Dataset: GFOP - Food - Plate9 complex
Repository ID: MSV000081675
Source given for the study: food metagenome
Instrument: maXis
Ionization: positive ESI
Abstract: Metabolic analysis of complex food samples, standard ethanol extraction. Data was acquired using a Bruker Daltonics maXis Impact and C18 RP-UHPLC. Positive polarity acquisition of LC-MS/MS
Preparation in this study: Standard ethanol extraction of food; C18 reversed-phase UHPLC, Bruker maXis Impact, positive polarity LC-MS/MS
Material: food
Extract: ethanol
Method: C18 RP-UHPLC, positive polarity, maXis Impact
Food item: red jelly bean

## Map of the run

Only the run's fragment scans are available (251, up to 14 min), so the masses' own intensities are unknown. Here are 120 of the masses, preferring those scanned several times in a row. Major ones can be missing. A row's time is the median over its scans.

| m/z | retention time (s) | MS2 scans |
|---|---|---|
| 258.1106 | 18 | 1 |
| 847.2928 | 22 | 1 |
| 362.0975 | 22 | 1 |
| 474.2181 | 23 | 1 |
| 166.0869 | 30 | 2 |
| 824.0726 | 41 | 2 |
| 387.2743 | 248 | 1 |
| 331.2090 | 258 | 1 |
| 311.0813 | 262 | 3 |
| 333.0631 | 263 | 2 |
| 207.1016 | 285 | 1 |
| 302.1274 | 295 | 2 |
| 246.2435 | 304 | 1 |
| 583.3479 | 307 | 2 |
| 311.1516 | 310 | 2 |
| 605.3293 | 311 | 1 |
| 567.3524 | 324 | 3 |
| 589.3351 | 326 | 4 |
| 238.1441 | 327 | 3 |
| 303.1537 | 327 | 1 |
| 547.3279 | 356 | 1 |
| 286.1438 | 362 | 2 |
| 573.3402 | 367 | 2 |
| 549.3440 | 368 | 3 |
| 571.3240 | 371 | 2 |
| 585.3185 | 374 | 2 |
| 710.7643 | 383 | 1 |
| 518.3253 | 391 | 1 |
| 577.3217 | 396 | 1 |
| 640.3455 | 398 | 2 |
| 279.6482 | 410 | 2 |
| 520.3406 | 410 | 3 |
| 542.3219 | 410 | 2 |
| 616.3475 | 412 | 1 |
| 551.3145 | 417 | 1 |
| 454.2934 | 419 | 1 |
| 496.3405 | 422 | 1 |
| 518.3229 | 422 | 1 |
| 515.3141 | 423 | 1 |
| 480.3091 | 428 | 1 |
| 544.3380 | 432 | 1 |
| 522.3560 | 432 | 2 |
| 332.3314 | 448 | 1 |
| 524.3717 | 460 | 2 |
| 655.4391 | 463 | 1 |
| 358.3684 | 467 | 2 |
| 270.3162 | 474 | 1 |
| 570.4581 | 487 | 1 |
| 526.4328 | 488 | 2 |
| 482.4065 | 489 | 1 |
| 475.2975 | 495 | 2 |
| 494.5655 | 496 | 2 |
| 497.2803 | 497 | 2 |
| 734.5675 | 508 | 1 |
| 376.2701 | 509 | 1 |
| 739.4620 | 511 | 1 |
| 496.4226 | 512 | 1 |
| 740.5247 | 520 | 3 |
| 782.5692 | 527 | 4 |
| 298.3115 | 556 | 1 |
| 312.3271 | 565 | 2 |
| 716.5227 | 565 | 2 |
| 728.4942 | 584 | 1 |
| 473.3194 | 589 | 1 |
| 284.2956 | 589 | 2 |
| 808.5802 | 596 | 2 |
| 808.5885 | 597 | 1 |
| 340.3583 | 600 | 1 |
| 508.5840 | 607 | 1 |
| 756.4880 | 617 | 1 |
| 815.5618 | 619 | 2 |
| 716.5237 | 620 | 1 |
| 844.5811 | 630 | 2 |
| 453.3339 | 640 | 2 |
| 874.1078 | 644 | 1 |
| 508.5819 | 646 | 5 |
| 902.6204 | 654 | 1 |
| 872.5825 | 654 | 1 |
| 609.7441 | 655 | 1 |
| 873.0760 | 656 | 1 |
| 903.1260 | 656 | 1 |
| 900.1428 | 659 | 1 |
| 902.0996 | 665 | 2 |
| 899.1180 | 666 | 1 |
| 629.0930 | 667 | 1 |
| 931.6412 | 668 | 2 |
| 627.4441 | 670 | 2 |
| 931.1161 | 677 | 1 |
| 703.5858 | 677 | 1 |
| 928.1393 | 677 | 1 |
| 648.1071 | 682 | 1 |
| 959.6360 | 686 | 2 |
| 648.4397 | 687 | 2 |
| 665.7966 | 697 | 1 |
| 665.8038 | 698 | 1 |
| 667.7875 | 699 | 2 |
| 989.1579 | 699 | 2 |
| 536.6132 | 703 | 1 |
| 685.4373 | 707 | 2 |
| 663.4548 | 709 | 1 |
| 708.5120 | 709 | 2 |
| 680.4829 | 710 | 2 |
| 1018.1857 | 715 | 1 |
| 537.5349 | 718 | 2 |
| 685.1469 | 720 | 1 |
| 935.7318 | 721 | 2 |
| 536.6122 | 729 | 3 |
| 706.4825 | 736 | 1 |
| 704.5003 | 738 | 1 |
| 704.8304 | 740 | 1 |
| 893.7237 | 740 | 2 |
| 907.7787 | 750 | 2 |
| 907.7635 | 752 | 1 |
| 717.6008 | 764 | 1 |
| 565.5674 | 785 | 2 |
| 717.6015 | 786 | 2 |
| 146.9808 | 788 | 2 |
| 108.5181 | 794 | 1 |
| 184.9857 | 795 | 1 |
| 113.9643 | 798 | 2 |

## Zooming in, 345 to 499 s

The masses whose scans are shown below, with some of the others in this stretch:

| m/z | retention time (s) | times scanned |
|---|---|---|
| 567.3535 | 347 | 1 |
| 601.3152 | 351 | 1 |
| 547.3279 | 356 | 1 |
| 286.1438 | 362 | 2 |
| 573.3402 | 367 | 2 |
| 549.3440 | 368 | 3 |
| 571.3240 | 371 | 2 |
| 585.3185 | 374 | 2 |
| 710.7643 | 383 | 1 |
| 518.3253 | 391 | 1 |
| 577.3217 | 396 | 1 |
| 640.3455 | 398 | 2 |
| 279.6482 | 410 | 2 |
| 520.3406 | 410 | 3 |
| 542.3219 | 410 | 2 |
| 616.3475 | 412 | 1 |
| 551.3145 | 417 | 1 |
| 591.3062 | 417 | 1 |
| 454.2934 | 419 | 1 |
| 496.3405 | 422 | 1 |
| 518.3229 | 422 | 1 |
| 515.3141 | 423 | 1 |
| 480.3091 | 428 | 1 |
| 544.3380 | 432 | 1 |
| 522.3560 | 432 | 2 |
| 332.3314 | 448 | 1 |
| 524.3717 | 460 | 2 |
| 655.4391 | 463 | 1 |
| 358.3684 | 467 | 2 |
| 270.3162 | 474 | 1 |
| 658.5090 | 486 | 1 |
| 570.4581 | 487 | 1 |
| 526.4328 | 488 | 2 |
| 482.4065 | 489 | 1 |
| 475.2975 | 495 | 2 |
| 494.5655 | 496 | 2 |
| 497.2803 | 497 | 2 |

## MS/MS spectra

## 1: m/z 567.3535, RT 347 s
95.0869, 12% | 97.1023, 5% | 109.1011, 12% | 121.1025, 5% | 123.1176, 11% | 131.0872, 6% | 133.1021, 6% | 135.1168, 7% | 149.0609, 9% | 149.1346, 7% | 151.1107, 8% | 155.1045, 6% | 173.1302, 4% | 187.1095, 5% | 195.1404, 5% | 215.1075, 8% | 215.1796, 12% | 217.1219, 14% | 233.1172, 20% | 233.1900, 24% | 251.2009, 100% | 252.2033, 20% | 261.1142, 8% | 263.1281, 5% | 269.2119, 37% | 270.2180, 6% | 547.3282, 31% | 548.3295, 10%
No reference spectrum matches. No formula scored well. Fragments with one fitting formula: 135.1168 C10H15+, 133.1021 C10H13+, 123.1176 C9H15+, 109.1011 C8H13+.

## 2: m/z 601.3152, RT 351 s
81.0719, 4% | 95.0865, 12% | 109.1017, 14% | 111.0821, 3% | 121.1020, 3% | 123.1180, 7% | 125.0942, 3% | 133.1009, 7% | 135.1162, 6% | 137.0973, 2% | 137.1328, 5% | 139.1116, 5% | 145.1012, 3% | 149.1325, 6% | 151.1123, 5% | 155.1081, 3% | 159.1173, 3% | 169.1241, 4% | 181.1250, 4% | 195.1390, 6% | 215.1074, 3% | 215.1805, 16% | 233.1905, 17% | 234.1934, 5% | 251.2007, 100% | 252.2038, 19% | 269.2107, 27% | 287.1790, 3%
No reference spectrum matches. No formula scored well. Fragments with one fitting formula: 151.1123 C10H15O+, 137.1328 C10H17+, 109.1017 C8H13+.

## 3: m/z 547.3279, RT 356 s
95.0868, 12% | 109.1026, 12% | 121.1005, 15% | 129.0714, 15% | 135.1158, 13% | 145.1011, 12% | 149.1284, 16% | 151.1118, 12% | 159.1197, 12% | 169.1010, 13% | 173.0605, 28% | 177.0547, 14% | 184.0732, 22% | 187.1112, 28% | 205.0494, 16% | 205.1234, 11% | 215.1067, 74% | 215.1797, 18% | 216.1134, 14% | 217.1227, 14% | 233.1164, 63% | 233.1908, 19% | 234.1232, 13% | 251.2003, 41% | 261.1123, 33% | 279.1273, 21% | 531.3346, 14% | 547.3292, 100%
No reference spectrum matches. No formula scored well. Fragments with one fitting formula: 151.1118 C10H15O+.

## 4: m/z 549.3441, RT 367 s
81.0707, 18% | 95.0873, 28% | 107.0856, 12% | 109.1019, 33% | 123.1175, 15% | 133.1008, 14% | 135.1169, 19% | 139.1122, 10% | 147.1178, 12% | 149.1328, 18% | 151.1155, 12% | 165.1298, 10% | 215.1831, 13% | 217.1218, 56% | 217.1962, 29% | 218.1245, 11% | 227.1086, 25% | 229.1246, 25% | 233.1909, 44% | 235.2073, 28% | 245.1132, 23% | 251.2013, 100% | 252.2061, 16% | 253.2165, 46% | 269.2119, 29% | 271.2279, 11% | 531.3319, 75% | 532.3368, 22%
C31H49O8+; most likely C31H48O8 as [M+H]+. No structure assigned.
Fragment ions: m/z 271.2279 C16H31O3+; m/z 269.2119 C16H29O3+; m/z 253.2165 C16H29O2+; m/z 251.2013 C16H27O2+; m/z 235.2073 C16H27O+; m/z 233.1909 C16H25O+; m/z 217.1962 C16H25+; m/z 149.1328 C11H17+; m/z 147.1178 C11H15+; m/z 139.1122 C9H15O+; m/z 135.1169 C10H15+; m/z 133.1008 C10H13+; m/z 123.1175 C9H15+; m/z 109.1019 C8H13+; m/z 107.0856 C8H11+; m/z 81.0707 C6H9+

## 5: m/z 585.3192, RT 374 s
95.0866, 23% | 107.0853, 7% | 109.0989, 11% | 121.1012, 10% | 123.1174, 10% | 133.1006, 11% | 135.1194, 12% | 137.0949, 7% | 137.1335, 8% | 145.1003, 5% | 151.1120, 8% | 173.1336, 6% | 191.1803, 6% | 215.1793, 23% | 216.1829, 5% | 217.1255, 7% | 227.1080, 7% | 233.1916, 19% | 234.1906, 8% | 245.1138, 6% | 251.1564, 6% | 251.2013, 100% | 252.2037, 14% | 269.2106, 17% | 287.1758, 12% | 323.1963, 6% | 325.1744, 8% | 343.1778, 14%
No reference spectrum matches. No formula scored well. Fragments with one fitting formula: 173.1336 C13H17+, 151.1120 C10H15O+, 137.1335 C10H17+, 123.1174 C9H15+, 121.1012 C9H13+.

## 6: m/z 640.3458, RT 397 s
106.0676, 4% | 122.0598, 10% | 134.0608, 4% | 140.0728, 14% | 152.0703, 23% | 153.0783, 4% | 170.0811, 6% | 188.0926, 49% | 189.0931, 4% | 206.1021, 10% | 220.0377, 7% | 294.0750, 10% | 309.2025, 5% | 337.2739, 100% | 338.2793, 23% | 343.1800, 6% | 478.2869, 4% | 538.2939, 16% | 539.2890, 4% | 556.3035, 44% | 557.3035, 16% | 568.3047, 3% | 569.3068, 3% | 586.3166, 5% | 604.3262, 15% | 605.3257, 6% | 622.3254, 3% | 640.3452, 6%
C29H55NO12P+; most likely C29H54NO12P as [M+H]+. No structure assigned. Likely class: Glycerophospholipids.
Fragment ions: m/z 640.3452 C29H55NO12P+ (precursor); m/z 604.3262 C29H51NO10P+ loss of 2 H2O; m/z 586.3166 C29H49NO9P+ loss of 3 H2O; m/z 538.2939 C28H45NO7P+; m/z 337.2739 C21H37O3+; m/z 294.0750 C10H17NO7P+; m/z 220.0377 C7H11NO5P+; m/z 206.1021 C8H16NO5+; m/z 188.0926 C8H14NO4+; m/z 170.0811 C8H12NO3+; m/z 152.0703 C8H10NO2+; m/z 134.0608 C8H8NO+; m/z 122.0598 C7H8NO+
Chance of each structure for C29H54NO12P [M+H]+: CCCCCC=CCC=CCCCCCCCC(=O)OCC(O)COP(=O)(O)OCCNCC1(O)OCC(O)C(O)C1O (0.44); CCCCCC=CCC=CCCCCCCCC(=O)OC(CO)COP(=O)(O)OCCNCC1(O)OCC(O)C(O)C1O (0.27); Hexosyl LPE 18:2, CCCCCC=CCC=CCCCCCCCC(=O)OC(CO)COP(=O)(O)OCCNC1OC(CO)C(O)C(O)C1O (0.06); something else (0.23)

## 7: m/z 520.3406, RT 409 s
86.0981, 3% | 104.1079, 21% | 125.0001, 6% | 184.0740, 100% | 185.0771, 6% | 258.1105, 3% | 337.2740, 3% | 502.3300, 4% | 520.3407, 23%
lysophosphatidylcholine; LPC 18:2; C26H50NO7P; [M+H]+.
Fragment ions: m/z 520.3407 C26H51NO7P+ (precursor); m/z 502.3300 C26H49NO6P+ loss of H2O; m/z 184.0740 C5H15NO4P+; m/z 125.0001 C2H6O4P+; m/z 104.1079 C5H14NO+

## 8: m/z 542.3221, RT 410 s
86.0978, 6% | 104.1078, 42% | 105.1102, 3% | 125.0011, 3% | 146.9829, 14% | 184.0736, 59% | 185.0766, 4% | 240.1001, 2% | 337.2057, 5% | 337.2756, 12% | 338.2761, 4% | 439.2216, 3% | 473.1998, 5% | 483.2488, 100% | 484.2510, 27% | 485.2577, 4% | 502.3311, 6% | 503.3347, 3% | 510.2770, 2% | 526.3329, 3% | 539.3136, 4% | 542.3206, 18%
Appears at about the same time as scan 7, and the two masses fit one molecule, C26H50NO7P, as [M+H]+ there and [M+Na]+ here. Probably LPC 18:2, C26H50NO7P, as [M+Na]+.
Fragment ions: m/z 502.3311 C26H49NO6P+ loss of HNaO; m/z 483.2488 C23H41NaO7P+ loss of C3H9N; m/z 337.2756 C21H37O3+; m/z 146.9829 C2H5NaO4P+; m/z 104.1078 C5H14NO+

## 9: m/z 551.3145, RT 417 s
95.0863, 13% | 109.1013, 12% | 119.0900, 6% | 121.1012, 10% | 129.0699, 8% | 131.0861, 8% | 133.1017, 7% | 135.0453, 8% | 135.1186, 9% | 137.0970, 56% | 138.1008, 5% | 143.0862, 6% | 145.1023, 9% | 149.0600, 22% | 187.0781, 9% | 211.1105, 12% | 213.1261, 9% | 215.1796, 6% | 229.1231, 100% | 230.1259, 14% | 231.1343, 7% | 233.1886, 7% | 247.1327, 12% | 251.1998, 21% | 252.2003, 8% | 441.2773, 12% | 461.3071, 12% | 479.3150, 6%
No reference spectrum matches. No formula scored well. Fragments with one fitting formula: 143.0862 C11H11+, 137.0970 C9H13O+, 133.1017 C10H13+, 131.0861 C10H11+, 129.0699 C10H9+, 121.1012 C9H13+, 109.1013 C8H13+, 95.0863 C7H11+.

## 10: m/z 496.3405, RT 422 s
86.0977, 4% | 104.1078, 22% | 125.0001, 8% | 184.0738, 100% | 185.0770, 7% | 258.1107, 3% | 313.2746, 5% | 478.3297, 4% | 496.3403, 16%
Lipid: LPC 16:0 (C24H50NO7P, [M+H]+).
Fragment ions: m/z 496.3403 C24H51NO7P+ (precursor); m/z 478.3297 C24H49NO6P+ loss of H2O; m/z 313.2746 C19H37O3+; m/z 184.0738 C5H15NO4P+; m/z 125.0001 C2H6O4P+; m/z 104.1078 C5H14NO+

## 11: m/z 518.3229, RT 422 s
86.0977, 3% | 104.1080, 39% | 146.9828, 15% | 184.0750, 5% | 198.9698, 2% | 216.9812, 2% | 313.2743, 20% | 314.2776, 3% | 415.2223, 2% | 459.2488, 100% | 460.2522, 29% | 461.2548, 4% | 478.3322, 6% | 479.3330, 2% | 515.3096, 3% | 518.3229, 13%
Elutes with scan 10, and together they fit one molecule, C24H50NO7P, as [M+H]+ there and [M+Na]+ here. Lipid LPC 16:0 (C24H50NO7P, [M+Na]+); chains and positions are not fixed.
Fragment ions: m/z 478.3322 C24H49NO6P+ loss of HNaO; m/z 459.2488 C21H41NaO7P+ loss of C3H9N; m/z 313.2743 C19H37O3+; m/z 184.0750 C5H15NO4P+; m/z 146.9828 C2H5NaO4P+; m/z 104.1080 C5H14NO+

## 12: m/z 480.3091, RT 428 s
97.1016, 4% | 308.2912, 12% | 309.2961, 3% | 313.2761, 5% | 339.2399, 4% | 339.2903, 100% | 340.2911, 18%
Level 3: LPE 18:1 | C23H46NO7P | [M+H]+. Double-bond position and branching are not determined.
Fragment ions: m/z 339.2903 C21H39O3+

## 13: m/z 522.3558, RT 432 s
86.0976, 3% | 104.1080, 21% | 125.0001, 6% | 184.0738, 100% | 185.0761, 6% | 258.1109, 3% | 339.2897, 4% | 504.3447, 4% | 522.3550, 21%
Level 3: LPC 18:1 | C26H52NO7P | [M+H]+. The chain is known only by its carbons and double bonds.
Fragment ions: m/z 522.3550 C26H53NO7P+ (precursor); m/z 339.2897 C21H39O3+; m/z 184.0738 C5H15NO4P+; m/z 125.0001 C2H6O4P+; m/z 104.1080 C5H14NO+

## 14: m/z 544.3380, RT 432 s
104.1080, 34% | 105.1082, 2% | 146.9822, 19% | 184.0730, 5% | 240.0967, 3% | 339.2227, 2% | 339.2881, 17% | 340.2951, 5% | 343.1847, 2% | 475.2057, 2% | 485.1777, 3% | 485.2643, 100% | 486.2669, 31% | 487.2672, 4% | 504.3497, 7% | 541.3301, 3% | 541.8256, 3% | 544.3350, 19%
Elutes with scan 13, and the two masses fit one molecule, C26H52NO7P, as [M+H]+ there and [M+Na]+ here. That would make the ion C26H52NNaO7P+.
Fragment ions: m/z 544.3350 C26H52NNaO7P+ (precursor); m/z 485.2643 C23H43NaO7P+ loss of C3H9N; m/z 339.2881 C19H40NaO3+; m/z 146.9822 C2H5NaO4P+; m/z 104.1080 C5H14NO+

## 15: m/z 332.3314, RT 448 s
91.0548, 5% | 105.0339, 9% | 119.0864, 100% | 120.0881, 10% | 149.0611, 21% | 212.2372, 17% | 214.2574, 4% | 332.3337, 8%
[M]+ of C23H42N; probably dodecyl-[(4-ethylphenyl)methyl]-dimethylazanium, CCCCCCCCCCCC[N+](C)(C)Cc1ccc(CC)cc1 or a near isomer. Likely class: Benzene and substituted derivatives.
Fragment ions: m/z 332.3337 C23H42N+ (precursor); m/z 212.2372 C14H30N+; m/z 119.0864 C9H11+; m/z 91.0548 C7H7+

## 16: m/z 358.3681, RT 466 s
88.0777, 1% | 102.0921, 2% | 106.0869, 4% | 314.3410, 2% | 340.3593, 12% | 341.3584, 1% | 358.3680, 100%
The ion is C22H48NO2+.
Fragment ions: m/z 358.3680 C22H48NO2+ (precursor); m/z 340.3593 C22H46NO+ loss of H2O

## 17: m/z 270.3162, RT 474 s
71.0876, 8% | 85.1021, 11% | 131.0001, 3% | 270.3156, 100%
The ion is C18H40N+. Likely class: Organonitrogen compounds.
Fragment ions: m/z 270.3156 C18H40N+ (precursor); m/z 85.1021 C6H13+

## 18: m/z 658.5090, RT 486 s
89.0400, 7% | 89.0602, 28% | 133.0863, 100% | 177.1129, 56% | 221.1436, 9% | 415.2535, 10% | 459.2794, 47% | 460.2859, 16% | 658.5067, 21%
C33H72NO11+; most likely C33H68O11 as [M+NH4]+. No structure assigned. Likely class: Organooxygen compounds.
Fragment ions: m/z 658.5067 C33H72NO11+ (precursor); m/z 177.1129 C8H17O4+; m/z 133.0863 C6H13O3+; m/z 89.0602 C4H9O2+
Chance of each structure for C33H68O11 [M+NH4]+: CCCCCCCCCCCC(C)OCCOCCOCCOCCOCCOCCOCCOCCOCCOCCO (0.13); C13-Alcohol-10-ethoxylate, CCCCCCCCCCCCCOCCOCCOCCOCCOCCOCCOCCOCCOCCOCCO (0.11); something else (0.76)

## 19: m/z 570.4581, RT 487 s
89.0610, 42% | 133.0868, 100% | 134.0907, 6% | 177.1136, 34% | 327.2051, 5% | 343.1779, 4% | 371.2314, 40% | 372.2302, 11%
C29H64NO9+; most likely C29H60O9 as [M+NH4]+. No structure assigned. Likely class: Organooxygen compounds. This scan alone may not settle the call.
Fragment ions: m/z 177.1136 C8H17O4+; m/z 133.0868 C6H13O3+; m/z 89.0610 C4H9O2+
Chance of each structure for C29H60O9 [M+NH4]+: CCCCCCCCCCCC(C)OCCOCCOCCOCCOCCOCCOCCOCCO (0.22); CCCCCCCCCCCCCOCCOCCOCCOCCOCCOCCOCCOCCO (0.15); something else (0.63)

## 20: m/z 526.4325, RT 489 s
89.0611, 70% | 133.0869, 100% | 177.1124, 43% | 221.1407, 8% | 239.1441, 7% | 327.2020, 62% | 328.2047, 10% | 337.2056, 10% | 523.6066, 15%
C27H60NO8+; most likely C27H56O8 as [M+NH4]+. No structure assigned. Likely class: Organooxygen compounds.
Fragment ions: m/z 327.2020 C14H31O8+
Chance of each structure for C27H56O8 [M+NH4]+: CCCCCCCCCCCCCOCCOCCOCCOCCOCCOCCOCCO (0.19); CCCCCCCCCCCC(C)OCCOCCOCCOCCOCCOCCOCCO (in silico) (0.10); something else (0.71)

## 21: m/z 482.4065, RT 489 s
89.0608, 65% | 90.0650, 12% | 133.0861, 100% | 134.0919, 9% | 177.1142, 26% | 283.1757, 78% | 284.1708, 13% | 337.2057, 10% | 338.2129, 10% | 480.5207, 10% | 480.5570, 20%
C25H56NO7+; most likely C25H52O7 as [M+NH4]+. No structure assigned. Likely class: Organooxygen compounds.
Fragment ions: m/z 284.1708 C11H26NO7+; m/z 283.1757 C12H27O7+
Chance of each structure for C25H52O7 [M+NH4]+: CCCCCCCCCCCCCOCCOCCOCCOCCOCCOCCO (0.27); CCCCCCCCCCCC(C)OCCOCCOCCOCCOCCOCCO (in silico) (0.08); something else (0.65)

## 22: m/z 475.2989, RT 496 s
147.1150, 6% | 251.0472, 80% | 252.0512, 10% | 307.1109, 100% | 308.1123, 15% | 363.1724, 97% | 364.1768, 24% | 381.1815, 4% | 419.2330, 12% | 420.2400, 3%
C28H44O4P+; most likely C28H43O4P as [M+H]+. No structure assigned. Likely class: Organic phosphoric acids and derivatives.
Fragment ions: m/z 363.1724 C20H28O4P+; m/z 307.1109 C16H20O4P+; m/z 251.0472 C12H12O4P+

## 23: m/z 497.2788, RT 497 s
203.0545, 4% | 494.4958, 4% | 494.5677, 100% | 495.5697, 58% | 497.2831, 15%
Elutes with scan 22, and the two masses fit one molecule, C28H43O4P, as [M+H]+ there and [M+Na]+ here. The ion is then C28H43NaO4P+.

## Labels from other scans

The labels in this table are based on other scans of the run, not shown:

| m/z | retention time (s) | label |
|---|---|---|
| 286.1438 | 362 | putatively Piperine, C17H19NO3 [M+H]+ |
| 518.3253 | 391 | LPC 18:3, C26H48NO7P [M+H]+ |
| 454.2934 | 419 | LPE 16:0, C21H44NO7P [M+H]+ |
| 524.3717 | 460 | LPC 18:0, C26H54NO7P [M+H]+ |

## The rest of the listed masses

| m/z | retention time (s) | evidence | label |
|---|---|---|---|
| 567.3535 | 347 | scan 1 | unknown |
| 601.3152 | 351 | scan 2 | unknown |
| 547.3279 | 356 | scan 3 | unknown |
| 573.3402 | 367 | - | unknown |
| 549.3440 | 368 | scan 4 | probably C31H48O8 [M+H]+ |
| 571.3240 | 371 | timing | probably [M+Na]+ of the molecule that gives 549.3440 (C31H48O8) |
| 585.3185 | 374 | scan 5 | unknown |
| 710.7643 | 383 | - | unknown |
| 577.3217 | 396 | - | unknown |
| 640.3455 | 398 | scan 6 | probably C29H54NO12P [M+H]+ |
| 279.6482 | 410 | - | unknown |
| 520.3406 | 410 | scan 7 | LPC 18:2, C26H50NO7P [M+H]+ |
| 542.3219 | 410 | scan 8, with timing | probably [M+Na]+ of the molecule that gives 520.3406 (LPC 18:2) |
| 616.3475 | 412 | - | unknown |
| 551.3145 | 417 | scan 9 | unknown |
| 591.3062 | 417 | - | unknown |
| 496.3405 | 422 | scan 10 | LPC 16:0, C24H50NO7P [M+H]+ |
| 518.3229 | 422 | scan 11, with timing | probably [M+Na]+ of the molecule that gives 496.3405 (LPC 16:0) |
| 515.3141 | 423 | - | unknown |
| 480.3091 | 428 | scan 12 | LPE 18:1, C23H46NO7P [M+H]+ |
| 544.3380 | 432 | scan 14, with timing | probably [M+Na]+ of the molecule that gives 522.3560 (LPC 18:1) |
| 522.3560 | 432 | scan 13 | LPC 18:1, C26H52NO7P [M+H]+ |
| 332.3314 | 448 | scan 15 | likely dodecyl-[(4-ethylphenyl)methyl]-dimethylazanium or an isomer, C23H42N [M]+, usually a lab contaminant |
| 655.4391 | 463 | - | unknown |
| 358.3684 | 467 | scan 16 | C22H48NO2+ |
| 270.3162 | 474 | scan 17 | C18H40N+ |
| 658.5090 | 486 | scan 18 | probably C33H68O11 [M+NH4]+ |
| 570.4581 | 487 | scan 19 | probably C29H60O9 [M+NH4]+ |
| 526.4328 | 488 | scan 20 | probably C27H56O8 [M+NH4]+ |
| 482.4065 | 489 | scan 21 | probably C25H52O7 [M+NH4]+ |
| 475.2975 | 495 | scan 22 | probably C28H43O4P [M+H]+ |
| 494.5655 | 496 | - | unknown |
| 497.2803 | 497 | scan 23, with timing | probably [M+Na]+ of the molecule that gives 475.2975 (C28H43O4P) |

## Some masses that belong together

- At 368 s, 2 masses probably come from one molecule, C31H48O8: 549.3440 [M+H]+ and 571.3240 [M+Na]+.
- At 410 s, 2 masses probably come from one molecule, LPC 18:2 (C26H50NO7P): 520.3406 [M+H]+ and 542.3219 [M+Na]+.
- At 422 s, 2 masses probably come from one molecule, LPC 16:0 (C24H50NO7P): 496.3405 [M+H]+ and 518.3229 [M+Na]+.
- At 432 s, 2 masses probably come from one molecule, LPC 18:1 (C26H52NO7P): 522.3560 [M+H]+ and 544.3380 [M+Na]+.
- At 495 s, 2 masses probably come from one molecule, C28H43O4P: 475.2975 [M+H]+ and 497.2803 [M+Na]+.